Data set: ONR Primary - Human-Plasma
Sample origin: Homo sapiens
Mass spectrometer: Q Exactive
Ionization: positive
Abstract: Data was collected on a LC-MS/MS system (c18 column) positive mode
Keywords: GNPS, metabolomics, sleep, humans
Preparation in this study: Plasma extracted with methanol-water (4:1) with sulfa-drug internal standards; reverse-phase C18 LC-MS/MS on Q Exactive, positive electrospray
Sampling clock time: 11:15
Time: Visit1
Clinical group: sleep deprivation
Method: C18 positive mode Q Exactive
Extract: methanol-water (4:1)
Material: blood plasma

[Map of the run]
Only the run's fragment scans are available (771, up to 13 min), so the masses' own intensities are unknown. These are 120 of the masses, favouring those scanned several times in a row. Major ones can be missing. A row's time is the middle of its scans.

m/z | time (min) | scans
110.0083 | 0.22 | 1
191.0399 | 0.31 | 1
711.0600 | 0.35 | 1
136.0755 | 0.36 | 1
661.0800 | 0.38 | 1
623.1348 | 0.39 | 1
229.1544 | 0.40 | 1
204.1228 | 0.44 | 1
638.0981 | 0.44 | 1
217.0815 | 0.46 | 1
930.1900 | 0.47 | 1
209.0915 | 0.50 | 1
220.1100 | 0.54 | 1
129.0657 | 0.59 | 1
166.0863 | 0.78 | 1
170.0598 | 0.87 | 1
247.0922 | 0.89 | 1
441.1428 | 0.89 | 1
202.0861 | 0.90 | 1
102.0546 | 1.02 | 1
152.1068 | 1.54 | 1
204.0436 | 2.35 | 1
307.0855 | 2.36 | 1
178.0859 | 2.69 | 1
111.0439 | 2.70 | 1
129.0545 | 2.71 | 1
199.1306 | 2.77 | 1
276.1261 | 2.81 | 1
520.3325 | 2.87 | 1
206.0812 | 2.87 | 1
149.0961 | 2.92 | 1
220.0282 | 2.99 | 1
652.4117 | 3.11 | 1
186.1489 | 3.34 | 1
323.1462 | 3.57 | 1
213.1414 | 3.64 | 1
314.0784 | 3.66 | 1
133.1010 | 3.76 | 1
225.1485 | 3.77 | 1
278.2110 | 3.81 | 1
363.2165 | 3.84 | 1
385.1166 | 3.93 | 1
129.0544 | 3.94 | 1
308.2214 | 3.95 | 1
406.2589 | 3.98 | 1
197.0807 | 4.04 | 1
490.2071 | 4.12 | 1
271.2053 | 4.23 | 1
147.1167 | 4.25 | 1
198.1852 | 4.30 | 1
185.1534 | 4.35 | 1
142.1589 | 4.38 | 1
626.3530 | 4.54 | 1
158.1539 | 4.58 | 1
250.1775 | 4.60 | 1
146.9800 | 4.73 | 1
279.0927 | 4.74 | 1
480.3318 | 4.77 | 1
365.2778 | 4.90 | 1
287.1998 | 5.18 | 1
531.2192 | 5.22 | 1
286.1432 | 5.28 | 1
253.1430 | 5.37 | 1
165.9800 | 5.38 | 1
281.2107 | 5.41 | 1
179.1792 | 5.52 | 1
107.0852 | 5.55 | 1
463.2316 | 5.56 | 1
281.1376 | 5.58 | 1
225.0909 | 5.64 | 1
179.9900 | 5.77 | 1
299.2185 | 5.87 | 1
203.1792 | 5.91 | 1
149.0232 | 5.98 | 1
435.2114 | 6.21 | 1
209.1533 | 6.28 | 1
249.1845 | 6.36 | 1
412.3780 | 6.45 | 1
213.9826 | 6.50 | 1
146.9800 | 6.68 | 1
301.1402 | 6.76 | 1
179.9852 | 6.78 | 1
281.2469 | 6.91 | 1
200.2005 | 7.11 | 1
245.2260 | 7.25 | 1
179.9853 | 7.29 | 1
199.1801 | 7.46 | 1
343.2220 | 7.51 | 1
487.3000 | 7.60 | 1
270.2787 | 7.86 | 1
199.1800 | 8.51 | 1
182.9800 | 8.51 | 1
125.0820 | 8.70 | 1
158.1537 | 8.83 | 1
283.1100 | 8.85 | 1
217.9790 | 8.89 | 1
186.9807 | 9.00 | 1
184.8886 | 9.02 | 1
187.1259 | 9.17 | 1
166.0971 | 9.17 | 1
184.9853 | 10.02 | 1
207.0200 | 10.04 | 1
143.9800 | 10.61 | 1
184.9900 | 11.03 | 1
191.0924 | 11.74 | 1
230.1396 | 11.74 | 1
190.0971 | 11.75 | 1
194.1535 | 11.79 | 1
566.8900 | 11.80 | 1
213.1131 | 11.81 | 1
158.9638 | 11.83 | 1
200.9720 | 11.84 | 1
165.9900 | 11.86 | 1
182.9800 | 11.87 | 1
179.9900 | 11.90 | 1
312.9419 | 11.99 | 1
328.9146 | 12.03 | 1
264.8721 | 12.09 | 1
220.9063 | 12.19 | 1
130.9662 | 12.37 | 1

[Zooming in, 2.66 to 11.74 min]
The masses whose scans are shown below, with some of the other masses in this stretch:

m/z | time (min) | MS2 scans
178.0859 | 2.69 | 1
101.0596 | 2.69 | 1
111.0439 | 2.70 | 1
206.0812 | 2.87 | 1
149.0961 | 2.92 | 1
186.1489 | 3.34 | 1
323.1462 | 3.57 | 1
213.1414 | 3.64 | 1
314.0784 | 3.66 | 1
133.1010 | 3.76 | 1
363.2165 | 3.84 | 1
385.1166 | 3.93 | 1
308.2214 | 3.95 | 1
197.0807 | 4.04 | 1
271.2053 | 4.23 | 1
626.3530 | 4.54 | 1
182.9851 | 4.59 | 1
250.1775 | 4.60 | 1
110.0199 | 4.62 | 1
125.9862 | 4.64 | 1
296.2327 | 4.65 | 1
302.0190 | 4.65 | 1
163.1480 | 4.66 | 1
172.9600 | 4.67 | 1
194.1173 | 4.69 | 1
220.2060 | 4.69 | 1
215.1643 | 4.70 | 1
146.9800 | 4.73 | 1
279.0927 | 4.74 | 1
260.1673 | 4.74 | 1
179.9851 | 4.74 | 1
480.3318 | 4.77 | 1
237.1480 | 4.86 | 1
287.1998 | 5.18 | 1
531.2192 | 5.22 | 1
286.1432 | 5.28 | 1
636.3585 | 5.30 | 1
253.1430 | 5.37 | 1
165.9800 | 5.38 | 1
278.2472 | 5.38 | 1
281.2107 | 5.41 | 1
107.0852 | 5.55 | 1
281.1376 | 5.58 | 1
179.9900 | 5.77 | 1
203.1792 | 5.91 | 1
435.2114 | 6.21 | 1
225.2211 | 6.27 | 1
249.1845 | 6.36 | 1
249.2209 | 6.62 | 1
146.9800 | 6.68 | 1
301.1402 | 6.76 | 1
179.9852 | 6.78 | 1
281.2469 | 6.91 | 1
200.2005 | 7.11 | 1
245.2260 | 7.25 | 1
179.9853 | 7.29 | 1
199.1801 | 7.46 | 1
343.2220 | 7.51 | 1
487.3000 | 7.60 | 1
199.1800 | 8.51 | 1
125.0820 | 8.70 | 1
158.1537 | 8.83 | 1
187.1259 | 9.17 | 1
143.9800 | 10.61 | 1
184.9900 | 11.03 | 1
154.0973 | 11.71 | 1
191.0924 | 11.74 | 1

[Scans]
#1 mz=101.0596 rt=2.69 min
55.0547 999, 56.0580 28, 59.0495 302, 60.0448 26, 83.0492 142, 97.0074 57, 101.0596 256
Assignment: Composition C5H9O2+; not identified further. Class: Lactones.
Annotated peaks:
  101.0596: precursor
  83.0492: C5H7O+ loss of H2O
  59.0495: C3H7O+ loss of C2H2O
  55.0547: C4H7+ loss of CH2O2

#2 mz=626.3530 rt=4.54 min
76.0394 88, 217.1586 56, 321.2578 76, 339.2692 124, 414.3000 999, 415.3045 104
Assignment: Likely formula C32H51NO11 ([M+H]+, ion C32H52NO11+). Class: Steroids and steroid derivatives.
Candidates for C32H51NO11 [M+H]+, with the chance of each:
  Glycochenodeoxycholic acid 3-glucuronide, CC(CCC(=O)NCC(=O)O)C1CCC2C3C(O)CC4CC(OC5OC(C(=O)O)C(O)C(O)C5O)CCC4(C)C3CCC12C, p=24%
  CC(CCC(=O)NCC(=O)O)C1CCC2C3CCC4CC(OC5OC(C(=O)O)C(O)C(O)C5O)CCC4(C)C3CC(O)C12C (in silico), p=11%
  something else, p=65%
Annotated peaks:
  414.3000: C26H40NO3+
  321.2578: C24H33+
  217.1586: C15H21O+
  76.0394: C2H6NO2+

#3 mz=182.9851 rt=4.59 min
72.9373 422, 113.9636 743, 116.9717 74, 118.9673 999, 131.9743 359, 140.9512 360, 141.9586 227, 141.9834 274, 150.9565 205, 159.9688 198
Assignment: Reads as inorganic or metal-containing ion.

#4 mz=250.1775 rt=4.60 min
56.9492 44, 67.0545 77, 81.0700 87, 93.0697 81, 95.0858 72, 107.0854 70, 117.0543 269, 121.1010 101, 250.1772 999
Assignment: Likely formula C13H25NO2 ([M+Na]+, ion C13H25NNaO2+). This ion alone may not settle the call.
Annotated peaks:
  250.1772: precursor
  121.1010: C9H13+
  107.0854: C8H11+
  95.0858: C7H11+ loss of C6H14NNaO2
  93.0697: C7H9+
  81.0700: C6H9+ loss of C7H16NNaO2
  67.0545: C5H7+ loss of C8H18NNaO2

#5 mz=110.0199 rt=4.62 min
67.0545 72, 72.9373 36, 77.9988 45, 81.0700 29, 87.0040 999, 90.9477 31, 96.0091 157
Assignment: Reads as inorganic or metal-containing ion. A better scan would help confirm this.

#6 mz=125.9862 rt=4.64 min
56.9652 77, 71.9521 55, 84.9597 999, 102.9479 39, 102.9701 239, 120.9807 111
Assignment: Reads as calcium adduct ion (CaC3H4NO2+).

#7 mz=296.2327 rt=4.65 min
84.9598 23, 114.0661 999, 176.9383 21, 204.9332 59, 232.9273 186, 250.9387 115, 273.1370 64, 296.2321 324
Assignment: Formula candidates: C16H30N3O2+, score 0.16. Small ions: 114.0661 C4H8N3O+.

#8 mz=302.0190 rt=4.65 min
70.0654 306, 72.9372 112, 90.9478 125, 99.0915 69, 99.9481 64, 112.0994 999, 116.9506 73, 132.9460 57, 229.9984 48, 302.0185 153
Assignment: Small ions: 99.0915 C5H11N2+, 70.0654 C4H8N+.

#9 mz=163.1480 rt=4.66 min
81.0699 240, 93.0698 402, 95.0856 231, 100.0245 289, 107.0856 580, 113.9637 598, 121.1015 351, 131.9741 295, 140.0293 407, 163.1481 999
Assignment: Composition C12H19+; not identified further.

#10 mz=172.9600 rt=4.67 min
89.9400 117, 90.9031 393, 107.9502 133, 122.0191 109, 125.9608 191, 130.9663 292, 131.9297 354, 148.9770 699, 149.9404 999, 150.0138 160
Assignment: Reads as inorganic or metal-containing ion.

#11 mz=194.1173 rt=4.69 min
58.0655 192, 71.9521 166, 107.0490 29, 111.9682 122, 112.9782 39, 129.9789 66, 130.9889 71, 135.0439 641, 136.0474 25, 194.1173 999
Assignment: Likely formula C11H16NO2 ([M]+, ion C11H16NO2+).
Candidates for C11H16NO2 [M]+, with the chance of each:
  (4-carboxyphenyl)methyl-trimethylazanium, C[N+](C)(C)Cc1ccc(C(=O)O)cc1, p=48%
  (3-carboxyphenyl)methyl-trimethylazanium, C[N+](C)(C)Cc1cccc(C(=O)O)c1, p=3%
  something else, p=49%
Annotated peaks:
  194.1173: precursor
  135.0439: C8H7O2+ loss of C3H9N
  107.0490: C7H7O+ loss of C4H9NO
  58.0655: C3H8N+ loss of C8H8O2

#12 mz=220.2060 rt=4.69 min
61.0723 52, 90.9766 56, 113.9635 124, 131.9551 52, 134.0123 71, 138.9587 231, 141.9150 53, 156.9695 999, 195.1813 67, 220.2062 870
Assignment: Reads as inorganic or metal-containing ion.

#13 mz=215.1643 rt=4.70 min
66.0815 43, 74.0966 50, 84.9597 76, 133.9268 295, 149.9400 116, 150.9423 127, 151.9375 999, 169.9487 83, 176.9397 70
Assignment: Reads as inorganic or metal-containing ion.

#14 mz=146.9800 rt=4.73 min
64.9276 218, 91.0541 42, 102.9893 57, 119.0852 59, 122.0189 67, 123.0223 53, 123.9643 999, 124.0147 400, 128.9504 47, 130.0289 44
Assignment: Reads as inorganic or metal-containing ion. A better scan would help confirm this.

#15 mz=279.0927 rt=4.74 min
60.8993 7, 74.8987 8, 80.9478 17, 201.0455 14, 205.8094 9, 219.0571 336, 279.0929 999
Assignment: Best ion formula, uncertain: C18H16OP+.

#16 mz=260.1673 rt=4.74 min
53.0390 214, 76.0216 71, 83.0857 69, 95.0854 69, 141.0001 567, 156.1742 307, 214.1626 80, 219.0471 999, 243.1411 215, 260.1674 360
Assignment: Best ion formula, uncertain: C13H26NO2S+.

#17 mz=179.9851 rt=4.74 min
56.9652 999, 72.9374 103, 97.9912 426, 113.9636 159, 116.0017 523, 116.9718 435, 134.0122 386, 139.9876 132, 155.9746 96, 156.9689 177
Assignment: Reads as inorganic or metal-containing ion.

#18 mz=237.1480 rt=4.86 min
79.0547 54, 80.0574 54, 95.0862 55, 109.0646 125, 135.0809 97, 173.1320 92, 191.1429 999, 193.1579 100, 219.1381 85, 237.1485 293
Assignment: Likely formula C14H20O3 ([M+H]+, ion C14H21O3+).
Annotated peaks:
  237.1485: precursor
  219.1381: C14H19O2+ loss of H2O
  193.1579: C13H21O+ loss of CO2
  191.1429: C13H19O+ loss of CH2O2
  173.1320: C13H17+ loss of CH2O2 + H2O
  135.0809: C9H11O+ loss of C5H10O2
  109.0646: C7H9O+ loss of C7H12O2
  95.0862: C7H11+ loss of C7H10O3
  79.0547: C6H7+ loss of C8H14O3

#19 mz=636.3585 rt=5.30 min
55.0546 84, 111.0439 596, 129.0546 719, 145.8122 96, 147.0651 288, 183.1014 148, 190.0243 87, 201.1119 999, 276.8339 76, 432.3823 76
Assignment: Likely formula C30H50O13 ([M+NH4]+, ion C30H54NO13+).
Candidates for C30H50O13 [M+NH4]+, with the chance of each:
  O=C(O)CCCCC(=O)OCCCCOC(=O)CCCCC(=O)OCCCCOC(=O)CCCCC(=O)OCCCCO (in silico), p=19%
  something else, p=81%
Annotated peaks:
  201.1119: C10H17O4+
  183.1014: C10H15O3+
  147.0651: C6H11O4+
  129.0546: C6H9O3+
  111.0439: C6H7O2+
  55.0546: C4H7+

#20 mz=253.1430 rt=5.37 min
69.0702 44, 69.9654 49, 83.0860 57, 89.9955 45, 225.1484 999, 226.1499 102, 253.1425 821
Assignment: Composition C14H21O4+; not identified further.
Annotated peaks:
  253.1425: precursor
  225.1484: C13H21O3+ loss of CO
  83.0860: C6H11+ loss of C8H10O4
  69.0702: C5H9+ loss of C9H12O4

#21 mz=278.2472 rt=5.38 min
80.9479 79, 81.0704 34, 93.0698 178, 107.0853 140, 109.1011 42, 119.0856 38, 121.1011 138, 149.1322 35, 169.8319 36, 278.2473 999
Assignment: Composition C18H32NO+; not identified further.
Annotated peaks:
  278.2473: precursor
  149.1322: C11H17+ loss of C7H15NO
  121.1011: C9H13+ loss of C9H19NO
  119.0856: C9H11+ loss of C9H21NO
  109.1011: C8H13+ loss of C10H19NO
  107.0853: C8H11+ loss of C10H21NO
  93.0698: C7H9+ loss of C11H23NO
  81.0704: C6H9+ loss of C12H23NO

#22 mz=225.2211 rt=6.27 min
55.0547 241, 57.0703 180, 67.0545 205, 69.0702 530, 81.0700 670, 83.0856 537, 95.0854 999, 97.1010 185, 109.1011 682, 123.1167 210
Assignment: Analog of FOH 18:2; mass difference -42.0470, -C3H6. Formula C15H28O, [M+H]+. Suggests C3H6 fewer (shorter chain).
Annotated peaks:
  123.1167: C9H15+ loss of C6H14O
  109.1011: C8H13+ loss of C7H16O
  97.1010: C7H13+ loss of C8H16O
  95.0854: C7H11+ loss of C8H18O
  83.0856: C6H11+ loss of C9H18O
  81.0700: C6H9+ loss of C9H20O
  69.0702: C5H9+ loss of C10H20O
  67.0545: C5H7+ loss of C10H22O
  57.0703: C4H9+ loss of C11H20O
  55.0547: C4H7+ loss of C11H22O

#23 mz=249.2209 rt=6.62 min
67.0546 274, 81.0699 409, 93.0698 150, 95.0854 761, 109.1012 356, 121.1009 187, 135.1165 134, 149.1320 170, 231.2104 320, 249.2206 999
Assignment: Composition C17H29O+; not identified further.
Annotated peaks:
  249.2206: precursor
  231.2104: C17H27+ loss of H2O
  149.1320: C11H17+ loss of C6H12O
  135.1165: C10H15+ loss of C7H14O
  121.1009: C9H13+ loss of C8H16O
  109.1012: C8H13+ loss of C9H16O
  95.0854: C7H11+ loss of C10H18O
  93.0698: C7H9+ loss of C10H20O
  81.0699: C6H9+ loss of C11H20O
  67.0546: C5H7+ loss of C12H22O

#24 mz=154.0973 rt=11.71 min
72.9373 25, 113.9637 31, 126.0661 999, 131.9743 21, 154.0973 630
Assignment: Composition C7H12N3O+; not identified further.
Annotated peaks:
  154.0973: precursor
  126.0661: C5H8N3O+ loss of C2H4

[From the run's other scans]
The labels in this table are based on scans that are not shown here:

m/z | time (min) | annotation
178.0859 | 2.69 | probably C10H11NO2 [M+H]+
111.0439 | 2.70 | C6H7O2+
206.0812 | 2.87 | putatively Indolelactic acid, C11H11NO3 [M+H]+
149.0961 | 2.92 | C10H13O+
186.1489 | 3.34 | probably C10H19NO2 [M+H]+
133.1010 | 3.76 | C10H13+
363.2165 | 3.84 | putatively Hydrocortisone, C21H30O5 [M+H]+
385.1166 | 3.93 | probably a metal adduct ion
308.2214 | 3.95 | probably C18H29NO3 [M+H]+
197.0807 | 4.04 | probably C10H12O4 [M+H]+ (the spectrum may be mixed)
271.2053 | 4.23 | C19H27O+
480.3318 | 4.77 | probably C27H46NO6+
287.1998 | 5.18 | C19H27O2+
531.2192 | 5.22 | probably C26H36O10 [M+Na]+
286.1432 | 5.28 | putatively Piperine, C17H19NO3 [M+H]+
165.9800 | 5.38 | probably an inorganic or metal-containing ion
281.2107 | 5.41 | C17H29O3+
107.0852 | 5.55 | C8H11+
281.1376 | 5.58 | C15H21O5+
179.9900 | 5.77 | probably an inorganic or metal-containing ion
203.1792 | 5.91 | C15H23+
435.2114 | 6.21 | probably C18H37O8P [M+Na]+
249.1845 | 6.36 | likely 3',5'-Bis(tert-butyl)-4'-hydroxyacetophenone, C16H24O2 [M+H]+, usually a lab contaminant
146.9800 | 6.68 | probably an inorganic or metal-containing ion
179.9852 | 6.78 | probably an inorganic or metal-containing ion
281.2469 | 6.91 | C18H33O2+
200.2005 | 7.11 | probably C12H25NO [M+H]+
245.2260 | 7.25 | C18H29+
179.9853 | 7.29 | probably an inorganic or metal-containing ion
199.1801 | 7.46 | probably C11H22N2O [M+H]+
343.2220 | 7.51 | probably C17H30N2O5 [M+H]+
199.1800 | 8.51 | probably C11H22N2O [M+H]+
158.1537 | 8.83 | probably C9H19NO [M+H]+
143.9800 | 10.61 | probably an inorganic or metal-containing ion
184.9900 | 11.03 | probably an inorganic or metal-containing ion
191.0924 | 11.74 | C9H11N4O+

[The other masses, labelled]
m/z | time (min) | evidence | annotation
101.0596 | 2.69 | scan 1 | C5H9O2+
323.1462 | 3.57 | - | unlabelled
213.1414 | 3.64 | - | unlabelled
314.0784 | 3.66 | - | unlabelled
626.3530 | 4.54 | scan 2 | probably C32H51NO11 [M+H]+
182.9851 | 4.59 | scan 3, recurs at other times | probably an inorganic or metal-containing ion (perhaps background, or a peak's tail)
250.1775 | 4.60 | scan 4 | probably C13H25NO2 [M+Na]+
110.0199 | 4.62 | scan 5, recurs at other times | probably an inorganic or metal-containing ion (perhaps background, or a peak's tail)
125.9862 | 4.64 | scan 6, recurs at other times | probably a calcium adduct ion (perhaps background, or a peak's tail)
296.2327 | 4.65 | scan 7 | unlabelled
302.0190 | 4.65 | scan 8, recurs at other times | unlabelled (perhaps background, or a peak's tail)
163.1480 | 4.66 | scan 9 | probably C12H19+
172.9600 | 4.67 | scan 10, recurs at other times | probably an inorganic or metal-containing ion (perhaps background, or a peak's tail)
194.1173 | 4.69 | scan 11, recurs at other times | probably C11H16NO2 [M]+ (perhaps background, or a peak's tail)
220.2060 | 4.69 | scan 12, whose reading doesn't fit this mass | unlabelled
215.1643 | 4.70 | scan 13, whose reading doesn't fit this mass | unlabelled
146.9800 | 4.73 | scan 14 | probably an inorganic or metal-containing ion
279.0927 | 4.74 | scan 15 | tentatively C18H16OP+
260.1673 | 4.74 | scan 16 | tentatively C13H26NO2S+
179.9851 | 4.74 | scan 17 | probably an inorganic or metal-containing ion
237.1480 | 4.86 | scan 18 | probably C14H20O3 [M+H]+
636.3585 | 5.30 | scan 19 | probably C30H50O13 [M+NH4]+
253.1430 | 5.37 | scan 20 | C14H21O4+
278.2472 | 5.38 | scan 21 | C18H32NO+
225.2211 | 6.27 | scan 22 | probably C15H28O [M+H]+
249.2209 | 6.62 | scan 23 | C17H29O+
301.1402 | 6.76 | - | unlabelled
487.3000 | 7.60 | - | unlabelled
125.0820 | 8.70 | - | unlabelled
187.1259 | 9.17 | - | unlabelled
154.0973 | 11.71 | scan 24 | C7H12N3O+